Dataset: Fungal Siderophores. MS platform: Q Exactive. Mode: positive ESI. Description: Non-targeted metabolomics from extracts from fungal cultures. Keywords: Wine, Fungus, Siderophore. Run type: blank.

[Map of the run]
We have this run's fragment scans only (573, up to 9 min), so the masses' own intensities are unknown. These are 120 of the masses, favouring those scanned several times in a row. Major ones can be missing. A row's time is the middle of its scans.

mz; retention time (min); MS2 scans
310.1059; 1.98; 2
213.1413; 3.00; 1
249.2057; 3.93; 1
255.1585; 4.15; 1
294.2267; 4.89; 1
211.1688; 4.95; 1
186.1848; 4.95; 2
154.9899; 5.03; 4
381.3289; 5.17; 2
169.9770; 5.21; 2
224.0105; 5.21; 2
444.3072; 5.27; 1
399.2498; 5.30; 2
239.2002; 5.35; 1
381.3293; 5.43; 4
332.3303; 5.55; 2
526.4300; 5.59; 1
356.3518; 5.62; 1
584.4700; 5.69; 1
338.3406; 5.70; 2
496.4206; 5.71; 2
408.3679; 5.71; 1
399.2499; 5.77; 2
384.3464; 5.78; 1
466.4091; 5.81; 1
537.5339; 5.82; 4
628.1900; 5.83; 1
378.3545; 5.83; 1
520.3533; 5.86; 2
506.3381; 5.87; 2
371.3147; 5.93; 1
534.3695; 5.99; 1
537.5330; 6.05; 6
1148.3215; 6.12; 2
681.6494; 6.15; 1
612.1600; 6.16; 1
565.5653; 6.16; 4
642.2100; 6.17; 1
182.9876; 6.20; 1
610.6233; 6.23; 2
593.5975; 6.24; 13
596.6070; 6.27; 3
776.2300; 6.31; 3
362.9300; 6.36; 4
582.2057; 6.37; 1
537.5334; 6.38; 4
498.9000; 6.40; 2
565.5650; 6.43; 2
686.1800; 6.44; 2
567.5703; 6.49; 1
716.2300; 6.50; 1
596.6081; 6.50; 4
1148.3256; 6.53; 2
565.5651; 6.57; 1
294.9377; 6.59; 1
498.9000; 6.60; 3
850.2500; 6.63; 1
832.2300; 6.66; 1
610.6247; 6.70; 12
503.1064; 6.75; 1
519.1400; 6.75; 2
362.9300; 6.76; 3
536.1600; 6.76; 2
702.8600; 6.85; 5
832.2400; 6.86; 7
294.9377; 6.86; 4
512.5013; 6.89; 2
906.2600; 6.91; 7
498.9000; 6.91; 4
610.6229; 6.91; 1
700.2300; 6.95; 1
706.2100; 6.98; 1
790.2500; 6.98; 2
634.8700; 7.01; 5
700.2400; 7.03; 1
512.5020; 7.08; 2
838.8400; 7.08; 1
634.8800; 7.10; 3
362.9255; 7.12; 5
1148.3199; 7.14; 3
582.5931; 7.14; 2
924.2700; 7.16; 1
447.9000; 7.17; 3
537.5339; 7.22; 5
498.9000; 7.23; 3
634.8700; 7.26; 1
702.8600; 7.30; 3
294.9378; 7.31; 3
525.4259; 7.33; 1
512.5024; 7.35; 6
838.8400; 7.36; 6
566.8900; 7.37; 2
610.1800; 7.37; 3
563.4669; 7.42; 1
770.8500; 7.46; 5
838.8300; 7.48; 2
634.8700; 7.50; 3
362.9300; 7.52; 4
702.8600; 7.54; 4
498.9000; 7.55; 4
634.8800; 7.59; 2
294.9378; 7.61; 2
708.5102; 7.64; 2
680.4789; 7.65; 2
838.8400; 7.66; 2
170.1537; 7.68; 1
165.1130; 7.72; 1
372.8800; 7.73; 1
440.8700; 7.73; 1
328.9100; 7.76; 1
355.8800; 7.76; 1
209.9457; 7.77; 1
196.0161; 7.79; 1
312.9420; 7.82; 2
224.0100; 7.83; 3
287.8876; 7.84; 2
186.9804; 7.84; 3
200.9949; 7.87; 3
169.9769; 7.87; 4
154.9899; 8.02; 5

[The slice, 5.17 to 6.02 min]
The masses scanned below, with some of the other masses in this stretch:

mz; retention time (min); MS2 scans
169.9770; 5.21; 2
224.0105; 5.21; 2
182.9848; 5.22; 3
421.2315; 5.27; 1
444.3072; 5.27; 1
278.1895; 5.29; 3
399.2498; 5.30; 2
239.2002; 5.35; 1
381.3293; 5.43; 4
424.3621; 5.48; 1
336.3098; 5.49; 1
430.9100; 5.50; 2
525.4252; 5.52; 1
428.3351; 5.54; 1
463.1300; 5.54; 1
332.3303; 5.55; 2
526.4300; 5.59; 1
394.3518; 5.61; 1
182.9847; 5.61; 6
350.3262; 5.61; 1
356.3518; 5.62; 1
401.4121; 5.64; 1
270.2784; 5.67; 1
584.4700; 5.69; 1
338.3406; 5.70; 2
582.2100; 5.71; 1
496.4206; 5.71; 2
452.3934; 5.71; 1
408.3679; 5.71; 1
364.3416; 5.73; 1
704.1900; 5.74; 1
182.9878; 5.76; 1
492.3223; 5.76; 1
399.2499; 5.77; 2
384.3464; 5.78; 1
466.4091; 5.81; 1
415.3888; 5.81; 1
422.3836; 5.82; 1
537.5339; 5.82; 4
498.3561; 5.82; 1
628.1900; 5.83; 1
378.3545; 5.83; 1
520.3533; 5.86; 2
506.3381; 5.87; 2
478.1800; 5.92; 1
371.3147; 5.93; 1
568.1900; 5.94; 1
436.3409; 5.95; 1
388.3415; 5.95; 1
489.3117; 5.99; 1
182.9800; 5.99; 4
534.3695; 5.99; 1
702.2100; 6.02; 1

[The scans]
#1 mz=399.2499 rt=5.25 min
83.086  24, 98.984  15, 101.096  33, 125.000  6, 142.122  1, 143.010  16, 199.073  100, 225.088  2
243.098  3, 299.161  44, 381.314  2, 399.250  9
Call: Tri(butoxyethyl)phosphate, C18H39O7P, [M+H]+, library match (level 2). SMILES CCCCOCCOP(=O)(OCCOCCCC)OCCOCCCC.
Fragment ions: 399.250 C18H40O7P+ (precursor) | 299.161 C12H28O6P+ (piece *OP(=O)(OCCOCCCC)OCCOCCCC) | 243.098 C8H20O6P+ | 225.088 C8H18O5P+ | 199.073 C6H16O5P+ | 143.010 C2H8O5P+ | 125.000 C2H6O4P+ | 101.096 C6H13O+ (piece *CCOCCCC) | 98.984 H4O4P+ | 83.086 C6H11+

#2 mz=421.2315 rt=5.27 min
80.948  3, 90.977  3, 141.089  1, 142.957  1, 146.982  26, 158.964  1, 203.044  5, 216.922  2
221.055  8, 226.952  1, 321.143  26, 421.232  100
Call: Appears at about the same time as scan 1, and together they fit one molecule, C18H39O7P, as [M+H]+ there and [M+Na]+ here. That would make the ion C18H39NaO7P+.
Fragment ions: 421.232 C18H39NaO7P+ (precursor) | 321.143 C12H27NaO6P+ | 221.055 C6H15NaO5P+ | 203.044 C6H13NaO4P+ | 146.982 C2H5NaO4P+
Candidates for C18H39O7P [M+Na]+, with the chance of each: Tri(butoxyethyl)phosphate, CCCCOCCOP(=O)(OCCOCCCC)OCCOCCCC (17%) | not listed (83%)

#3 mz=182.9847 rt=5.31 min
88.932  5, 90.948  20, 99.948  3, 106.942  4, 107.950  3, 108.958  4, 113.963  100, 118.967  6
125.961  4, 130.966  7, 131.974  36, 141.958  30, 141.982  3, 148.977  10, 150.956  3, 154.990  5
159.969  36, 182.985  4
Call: Likely inorganic or metal-containing ion. (p = 0.80)

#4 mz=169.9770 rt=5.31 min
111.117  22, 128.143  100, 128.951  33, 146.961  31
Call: Likely inorganic or metal-containing ion. (p = 0.80)

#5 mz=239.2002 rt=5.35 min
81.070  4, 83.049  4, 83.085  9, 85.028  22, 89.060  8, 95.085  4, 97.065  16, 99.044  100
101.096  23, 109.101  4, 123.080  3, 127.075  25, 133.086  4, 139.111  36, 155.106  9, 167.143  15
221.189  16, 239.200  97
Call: Ion formula C15H27O2+; adduct and structure open. (p = 1.00).
Fragment ions: 239.200 C15H27O2+ (precursor) | 221.189 C15H25O+ | 167.143 C11H19O+ | 155.106 C9H15O2+ | 139.111 C9H15O+ | 127.075 C7H11O2+ | 101.096 C6H13O+ | 99.044 C5H7O2+ | 97.065 C6H9O+ | 85.028 C4H5O2+ | 83.085 C6H11+ | 83.049 C5H7O+

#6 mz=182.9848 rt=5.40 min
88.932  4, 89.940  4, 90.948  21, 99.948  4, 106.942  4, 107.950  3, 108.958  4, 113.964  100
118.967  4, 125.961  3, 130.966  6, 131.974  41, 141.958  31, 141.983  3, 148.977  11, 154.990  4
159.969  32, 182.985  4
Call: Likely inorganic or metal-containing ion. (p = 0.80)

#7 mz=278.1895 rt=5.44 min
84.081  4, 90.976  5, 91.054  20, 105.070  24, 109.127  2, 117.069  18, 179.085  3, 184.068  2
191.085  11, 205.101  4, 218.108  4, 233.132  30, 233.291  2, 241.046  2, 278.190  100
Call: Ion formula C20H24N+; adduct and structure open. (p = 1.00).
Fragment ions: 278.190 C20H24N+ (precursor) | 233.132 C18H17+ | 218.108 C17H14+• | 205.101 C16H13+ | 191.085 C15H11+ | 179.085 C14H11+ | 117.069 C9H9+ | 105.070 C8H9+ | 91.054 C7H7+ | 84.081 C5H10N+

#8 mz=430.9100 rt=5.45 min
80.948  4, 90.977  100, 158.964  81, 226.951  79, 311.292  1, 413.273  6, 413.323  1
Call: Likely salt cluster ion. (p = 0.80)

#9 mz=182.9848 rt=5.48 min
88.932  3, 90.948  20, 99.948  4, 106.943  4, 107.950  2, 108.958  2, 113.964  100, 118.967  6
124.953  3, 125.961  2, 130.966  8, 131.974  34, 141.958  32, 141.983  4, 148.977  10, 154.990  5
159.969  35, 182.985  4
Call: Likely inorganic or metal-containing ion. (p = 0.80)

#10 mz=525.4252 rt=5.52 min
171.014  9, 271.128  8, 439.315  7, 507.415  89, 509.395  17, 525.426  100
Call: Level 4: C30H56N2O5 | [M+H]+.
Fragment ions: 525.426 C30H57N2O5+ (precursor) | 509.395 C29H53N2O5+ | 507.415 C30H55N2O4+ | 439.315 C24H43N2O5+ | 271.128 C12H19N2O5+

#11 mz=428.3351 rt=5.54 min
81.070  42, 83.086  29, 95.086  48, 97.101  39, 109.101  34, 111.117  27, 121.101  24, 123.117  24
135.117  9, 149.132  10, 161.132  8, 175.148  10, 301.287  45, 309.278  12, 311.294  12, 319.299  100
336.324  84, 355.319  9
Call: Ion formula C24H46NO5+; adduct and structure open. (p = 0.96).
Fragment ions: 355.319 C22H43O3+ | 336.324 C22H42NO+ | 319.299 C22H39O+ | 311.294 C20H39O2+ | 309.278 C20H37O2+ | 175.148 C13H19+ | 161.132 C12H17+ | 149.132 C11H17+ | 135.117 C10H15+ | 123.117 C9H15+ | 121.101 C9H13+ | 111.117 C8H15+ | 109.101 C8H13+ | 97.101 C7H13+ | 95.086 C7H11+ | 83.086 C6H11+ | 81.070 C6H9+

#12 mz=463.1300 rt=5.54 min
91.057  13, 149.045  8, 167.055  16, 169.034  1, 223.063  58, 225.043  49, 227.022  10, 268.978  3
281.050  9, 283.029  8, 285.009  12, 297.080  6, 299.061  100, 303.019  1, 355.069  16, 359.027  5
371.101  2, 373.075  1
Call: Likely siloxane background ion. (p = 0.92)

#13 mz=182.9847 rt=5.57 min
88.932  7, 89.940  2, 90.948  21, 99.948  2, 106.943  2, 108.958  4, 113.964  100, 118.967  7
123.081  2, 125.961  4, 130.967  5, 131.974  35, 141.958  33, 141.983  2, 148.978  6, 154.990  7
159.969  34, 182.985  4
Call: Likely inorganic or metal-containing ion. (p = 0.80)

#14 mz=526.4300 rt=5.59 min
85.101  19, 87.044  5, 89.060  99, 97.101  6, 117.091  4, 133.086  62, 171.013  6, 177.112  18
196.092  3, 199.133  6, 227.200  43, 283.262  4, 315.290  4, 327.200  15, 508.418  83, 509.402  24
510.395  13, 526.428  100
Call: Ion formula C27H60NO8+; adduct and structure open. (p = 0.95).
Fragment ions: 526.428 C27H60NO8+ (precursor) | 509.402 C27H57O8+ | 508.418 C27H58NO7+ | 327.200 C14H31O8+ | 227.200 C14H27O2+ | 199.133 C11H19O3+ | 117.091 C6H13O2+ | 97.101 C7H13+ | 87.044 C4H7O2+ | 85.101 C6H13+

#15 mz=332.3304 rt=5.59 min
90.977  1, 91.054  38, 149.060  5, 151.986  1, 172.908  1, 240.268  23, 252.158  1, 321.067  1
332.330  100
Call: Ion formula C23H42N+; adduct and structure open. (p = 1.00). Likely class: Benzene and substituted derivatives.
Fragment ions: 332.330 C23H42N+ (precursor) | 240.268 C16H34N+ | 91.054 C7H7+

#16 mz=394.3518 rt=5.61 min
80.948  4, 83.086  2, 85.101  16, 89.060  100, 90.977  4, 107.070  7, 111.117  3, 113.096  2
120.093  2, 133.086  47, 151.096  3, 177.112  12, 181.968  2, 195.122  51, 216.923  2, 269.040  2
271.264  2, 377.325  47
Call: Likely formula C21H44O5 ([M+NH4]+, ion C21H48NO5+). (p = 0.97). Likely class: Organooxygen compounds.
Fragment ions: 377.325 C21H45O5+ | 195.122 C8H19O5+ | 107.070 C4H11O3+ | 85.101 C6H13+
Candidates for C21H44O5 [M+NH4]+, with the chance of each: 2-[2-[2-(2-tridecoxyethoxy)ethoxy]ethoxy]ethanol, CCCCCCCCCCCCCOCCOCCOCCOCCO (39%) | 2-[2-[2-[2-(11-methyldodecoxy)ethoxy]ethoxy]ethoxy]ethanol, CC(C)CCCCCCCCCCOCCOCCOCCOCCO (11%) | CCCCCCCCCC(C)CCOCCOCCOCCOCCO (in silico) (3%) | not listed (47%)

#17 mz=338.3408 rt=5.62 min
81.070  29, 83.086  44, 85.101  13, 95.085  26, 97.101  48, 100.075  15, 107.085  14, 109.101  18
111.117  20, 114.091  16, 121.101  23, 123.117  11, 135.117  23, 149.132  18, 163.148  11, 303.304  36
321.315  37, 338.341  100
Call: Ion formula C22H44NO+; adduct and structure open. (p = 1.00). Likely class: Fatty Acyls.
Fragment ions: 338.341 C22H44NO+ (precursor) | 321.315 C22H41O+ | 303.304 C22H39+ | 163.148 C12H19+ | 149.132 C11H17+ | 135.117 C10H15+ | 123.117 C9H15+ | 121.101 C9H13+ | 114.091 C6H12NO+ | 111.117 C8H15+ | 109.101 C8H13+ | 107.085 C8H11+ | 100.075 C5H10NO+ | 97.101 C7H13+ | 95.085 C7H11+ | 85.101 C6H13+ | 83.086 C6H11+ | 81.070 C6H9+

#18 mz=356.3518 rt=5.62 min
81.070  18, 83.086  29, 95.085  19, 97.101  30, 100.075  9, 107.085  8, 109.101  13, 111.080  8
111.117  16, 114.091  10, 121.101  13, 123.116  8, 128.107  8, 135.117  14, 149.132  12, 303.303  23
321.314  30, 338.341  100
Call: Ion formula C22H46NO2+; adduct and structure open. (p = 1.00). Likely class: Fatty Acyls.
Fragment ions: 338.341 C22H44NO+ | 321.314 C22H41O+ | 303.303 C22H39+ | 149.132 C11H17+ | 135.117 C10H15+ | 128.107 C7H14NO+ | 123.116 C9H15+ | 121.101 C9H13+ | 114.091 C6H12NO+ | 111.117 C8H15+ | 111.080 C7H11O+ | 109.101 C8H13+ | 107.085 C8H11+ | 100.075 C5H10NO+ | 97.101 C7H13+ | 95.085 C7H11+ | 83.086 C6H11+ | 81.070 C6H9+

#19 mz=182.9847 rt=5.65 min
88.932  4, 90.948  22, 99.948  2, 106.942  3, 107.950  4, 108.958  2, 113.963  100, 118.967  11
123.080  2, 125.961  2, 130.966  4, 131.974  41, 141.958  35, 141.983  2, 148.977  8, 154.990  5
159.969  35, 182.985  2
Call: Likely inorganic or metal-containing ion. (p = 0.80)

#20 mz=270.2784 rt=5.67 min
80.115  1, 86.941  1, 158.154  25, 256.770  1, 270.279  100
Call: Ion formula C17H36NO+; adduct and structure open. (p = 0.99).
Fragment ions: 270.279 C17H36NO+ (precursor) | 158.154 C9H20NO+

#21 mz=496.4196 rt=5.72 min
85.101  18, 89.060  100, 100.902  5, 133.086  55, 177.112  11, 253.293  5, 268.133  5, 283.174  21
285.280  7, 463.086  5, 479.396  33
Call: [M+NH4]+ of C26H54O7; a weak lead is 3,6,9,12,15,18-Hexaoxadotriacontan-1-ol, CCCCCCCCCCCCCCOCCOCCOCCOCCOCCOCCO or something close to it. (p = 0.58). Likely class: Organooxygen compounds.
Fragment ions: 479.396 C26H55O7+ | 283.174 C12H27O7+ | 85.101 C6H13+

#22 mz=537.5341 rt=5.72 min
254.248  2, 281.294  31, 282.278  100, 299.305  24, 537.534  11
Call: [M+H]+ of C34H68N2O2; probably N-[2-(hexadecanoylamino)ethyl]hexadecanamide, CCCCCCCCCCCCCCCC(=O)NCCNC(=O)CCCCCCCCCCCCCCC or a near isomer. (p = 0.73).
Fragment ions: 537.534 C34H69N2O2+ (precursor) | 299.305 C18H39N2O+ | 282.278 C18H36NO+ | 281.294 C18H37N2+

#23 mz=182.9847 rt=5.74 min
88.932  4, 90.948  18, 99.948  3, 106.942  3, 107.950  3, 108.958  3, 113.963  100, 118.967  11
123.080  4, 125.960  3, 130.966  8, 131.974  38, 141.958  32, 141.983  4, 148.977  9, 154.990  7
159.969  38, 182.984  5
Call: Likely inorganic or metal-containing ion. (p = 0.80)

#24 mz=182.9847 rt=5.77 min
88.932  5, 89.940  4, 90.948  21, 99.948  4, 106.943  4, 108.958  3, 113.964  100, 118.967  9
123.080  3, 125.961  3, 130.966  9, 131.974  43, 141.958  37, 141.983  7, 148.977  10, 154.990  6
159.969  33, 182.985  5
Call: Likely inorganic or metal-containing ion. (p = 0.80)

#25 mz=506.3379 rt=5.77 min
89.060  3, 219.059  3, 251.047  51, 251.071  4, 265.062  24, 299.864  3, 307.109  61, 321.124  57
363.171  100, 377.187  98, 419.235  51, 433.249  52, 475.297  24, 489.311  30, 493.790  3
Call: Tentatively bis(2,4-ditert-butylphenyl) methyl phosphate, COP(=O)(Oc1ccc(C(C)(C)C)cc1C(C)(C)C)Oc1ccc(C(C)(C)C)cc1C(C)(C)C (C29H45O4P, [M+NH4]+). A better scan would help confirm this. (p = 0.55).
Fragment ions: 489.311 C29H46O4P+ | 475.297 C28H44O4P+ | 433.249 C25H38O4P+ | 419.235 C24H36O4P+ | 377.187 C21H30O4P+ | 363.171 C20H28O4P+ | 321.124 C17H22O4P+ | 307.109 C16H20O4P+ | 265.062 C13H14O4P+ | 251.047 C12H12O4P+
Candidates for C29H45O4P [M+NH4]+, with the chance of each: bis(2,4-ditert-butylphenyl) methyl phosphate, COP(=O)(Oc1ccc(C(C)(C)C)cc1C(C)(C)C)Oc1ccc(C(C)(C)C)cc1C(C)(C)C (55%) | not listed (45%)

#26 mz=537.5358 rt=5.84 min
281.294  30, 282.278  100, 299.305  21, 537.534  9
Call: [M+H]+ of C34H68N2O2; probably N-[2-(hexadecanoylamino)ethyl]hexadecanamide, CCCCCCCCCCCCCCCC(=O)NCCNC(=O)CCCCCCCCCCCCCCC or a near isomer. (p = 0.73). Likely class: Fatty Acyls.
Fragment ions: 537.534 C34H69N2O2+ (precursor) | 299.305 C18H39N2O+ | 282.278 C18H36NO+ | 281.294 C18H37N2+

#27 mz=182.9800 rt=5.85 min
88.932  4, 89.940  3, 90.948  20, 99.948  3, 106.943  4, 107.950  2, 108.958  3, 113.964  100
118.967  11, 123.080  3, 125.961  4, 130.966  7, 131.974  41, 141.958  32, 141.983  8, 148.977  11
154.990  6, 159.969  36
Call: Likely inorganic or metal-containing ion. (p = 0.80)

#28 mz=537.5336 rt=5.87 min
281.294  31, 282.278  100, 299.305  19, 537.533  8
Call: [M+H]+ of C34H68N2O2; probably N-[2-(hexadecanoylamino)ethyl]hexadecanamide, CCCCCCCCCCCCCCCC(=O)NCCNC(=O)CCCCCCCCCCCCCCC or a near isomer. (p = 0.73). Likely class: Fatty Acyls.
Fragment ions: 537.533 C34H69N2O2+ (precursor) | 299.305 C18H39N2O+ | 282.278 C18H36NO+ | 281.294 C18H37N2+

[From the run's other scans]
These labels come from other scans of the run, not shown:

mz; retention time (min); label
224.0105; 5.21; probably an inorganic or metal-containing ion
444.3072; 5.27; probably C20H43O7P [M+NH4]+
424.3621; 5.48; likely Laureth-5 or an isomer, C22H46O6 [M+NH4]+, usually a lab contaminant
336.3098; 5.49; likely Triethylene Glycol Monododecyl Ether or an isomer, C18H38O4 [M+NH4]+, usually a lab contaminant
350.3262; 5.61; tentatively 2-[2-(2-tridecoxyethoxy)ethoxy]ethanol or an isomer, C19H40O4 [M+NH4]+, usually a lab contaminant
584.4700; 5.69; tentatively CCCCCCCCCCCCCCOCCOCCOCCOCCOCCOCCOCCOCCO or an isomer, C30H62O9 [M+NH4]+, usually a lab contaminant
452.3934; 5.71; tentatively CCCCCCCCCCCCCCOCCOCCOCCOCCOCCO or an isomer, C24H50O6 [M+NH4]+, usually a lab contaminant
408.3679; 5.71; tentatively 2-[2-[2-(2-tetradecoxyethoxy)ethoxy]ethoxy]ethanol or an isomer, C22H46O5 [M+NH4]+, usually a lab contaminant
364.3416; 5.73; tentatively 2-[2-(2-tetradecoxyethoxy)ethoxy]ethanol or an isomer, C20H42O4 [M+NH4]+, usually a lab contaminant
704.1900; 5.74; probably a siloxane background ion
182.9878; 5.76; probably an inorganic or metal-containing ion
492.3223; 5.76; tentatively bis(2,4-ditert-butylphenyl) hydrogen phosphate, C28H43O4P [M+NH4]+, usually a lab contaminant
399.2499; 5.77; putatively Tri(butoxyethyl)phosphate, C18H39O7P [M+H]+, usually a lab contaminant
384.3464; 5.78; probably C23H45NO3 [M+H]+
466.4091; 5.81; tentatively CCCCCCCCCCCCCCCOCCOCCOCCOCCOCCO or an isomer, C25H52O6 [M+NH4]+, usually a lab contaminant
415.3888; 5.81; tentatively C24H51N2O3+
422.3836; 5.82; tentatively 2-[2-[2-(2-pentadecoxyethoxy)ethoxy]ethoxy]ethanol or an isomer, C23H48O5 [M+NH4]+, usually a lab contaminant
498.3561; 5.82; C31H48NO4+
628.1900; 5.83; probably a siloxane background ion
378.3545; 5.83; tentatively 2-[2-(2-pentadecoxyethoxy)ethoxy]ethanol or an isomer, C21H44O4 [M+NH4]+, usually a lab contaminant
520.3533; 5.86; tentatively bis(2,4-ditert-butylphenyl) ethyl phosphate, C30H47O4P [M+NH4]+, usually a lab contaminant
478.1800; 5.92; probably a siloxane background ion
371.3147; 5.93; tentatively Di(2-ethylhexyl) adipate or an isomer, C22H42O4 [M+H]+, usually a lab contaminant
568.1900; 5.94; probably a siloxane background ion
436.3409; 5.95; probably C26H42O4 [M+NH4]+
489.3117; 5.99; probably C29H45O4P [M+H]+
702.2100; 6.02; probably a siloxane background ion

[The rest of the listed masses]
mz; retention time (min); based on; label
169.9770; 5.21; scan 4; probably an inorganic or metal-containing ion
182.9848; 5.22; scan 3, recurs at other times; probably an inorganic or metal-containing ion (perhaps background, or a peak's tail)
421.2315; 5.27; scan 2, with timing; probably [M+Na]+ of the molecule that gives 399.2498 (putatively Tri(butoxyethyl)phosphate), usually a lab contaminant
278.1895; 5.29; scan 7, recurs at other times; C20H24N+ (perhaps background, or a peak's tail)
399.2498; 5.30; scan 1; putatively Tri(butoxyethyl)phosphate, C18H39O7P [M+H]+, usually a lab contaminant
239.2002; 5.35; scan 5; C15H27O2+
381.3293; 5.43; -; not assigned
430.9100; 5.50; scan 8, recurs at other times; probably a salt cluster ion (perhaps background, or a peak's tail)
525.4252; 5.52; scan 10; probably C30H56N2O5 [M+H]+
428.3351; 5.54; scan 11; C24H46NO5+
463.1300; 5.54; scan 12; probably a siloxane background ion
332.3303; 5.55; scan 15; C23H42N+
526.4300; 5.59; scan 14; C27H60NO8+
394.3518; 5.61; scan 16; probably C21H44O5 [M+NH4]+
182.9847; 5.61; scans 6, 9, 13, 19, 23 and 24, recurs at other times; probably an inorganic or metal-containing ion (perhaps background, or a peak's tail)
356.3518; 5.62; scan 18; C22H46NO2+
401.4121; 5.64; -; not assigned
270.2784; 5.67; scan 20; C17H36NO+
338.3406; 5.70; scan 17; C22H44NO+
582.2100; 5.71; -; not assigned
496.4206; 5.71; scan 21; tentatively 3,6,9,12,15,18-Hexaoxadotriacontan-1-ol or an isomer, C26H54O7 [M+NH4]+, usually a lab contaminant
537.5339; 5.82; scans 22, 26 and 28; likely N-[2-(hexadecanoylamino)ethyl]hexadecanamide or an isomer, C34H68N2O2 [M+H]+, usually a lab contaminant
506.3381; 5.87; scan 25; tentatively bis(2,4-ditert-butylphenyl) methyl phosphate, C29H45O4P [M+NH4]+, usually a lab contaminant
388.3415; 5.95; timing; probably [M+NH4]+ of the molecule that gives 371.3147 (tentatively Di(2-ethylhexyl) adipate or an isomer), usually a lab contaminant
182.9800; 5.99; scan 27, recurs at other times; probably an inorganic or metal-containing ion (perhaps background, or a peak's tail)
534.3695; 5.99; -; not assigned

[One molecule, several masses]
- At 5.30 min, 2 masses probably come from one molecule, putatively Tri(butoxyethyl)phosphate (C18H39O7P), usually a lab contaminant: 399.2498 [M+H]+ and 421.2315 [M+Na]+.
- At 5.93 min, 2 masses probably come from one molecule, tentatively Di(2-ethylhexyl) adipate or an isomer (C22H42O4), usually a lab contaminant: 371.3147 [M+H]+ and 388.3415 [M+NH4]+.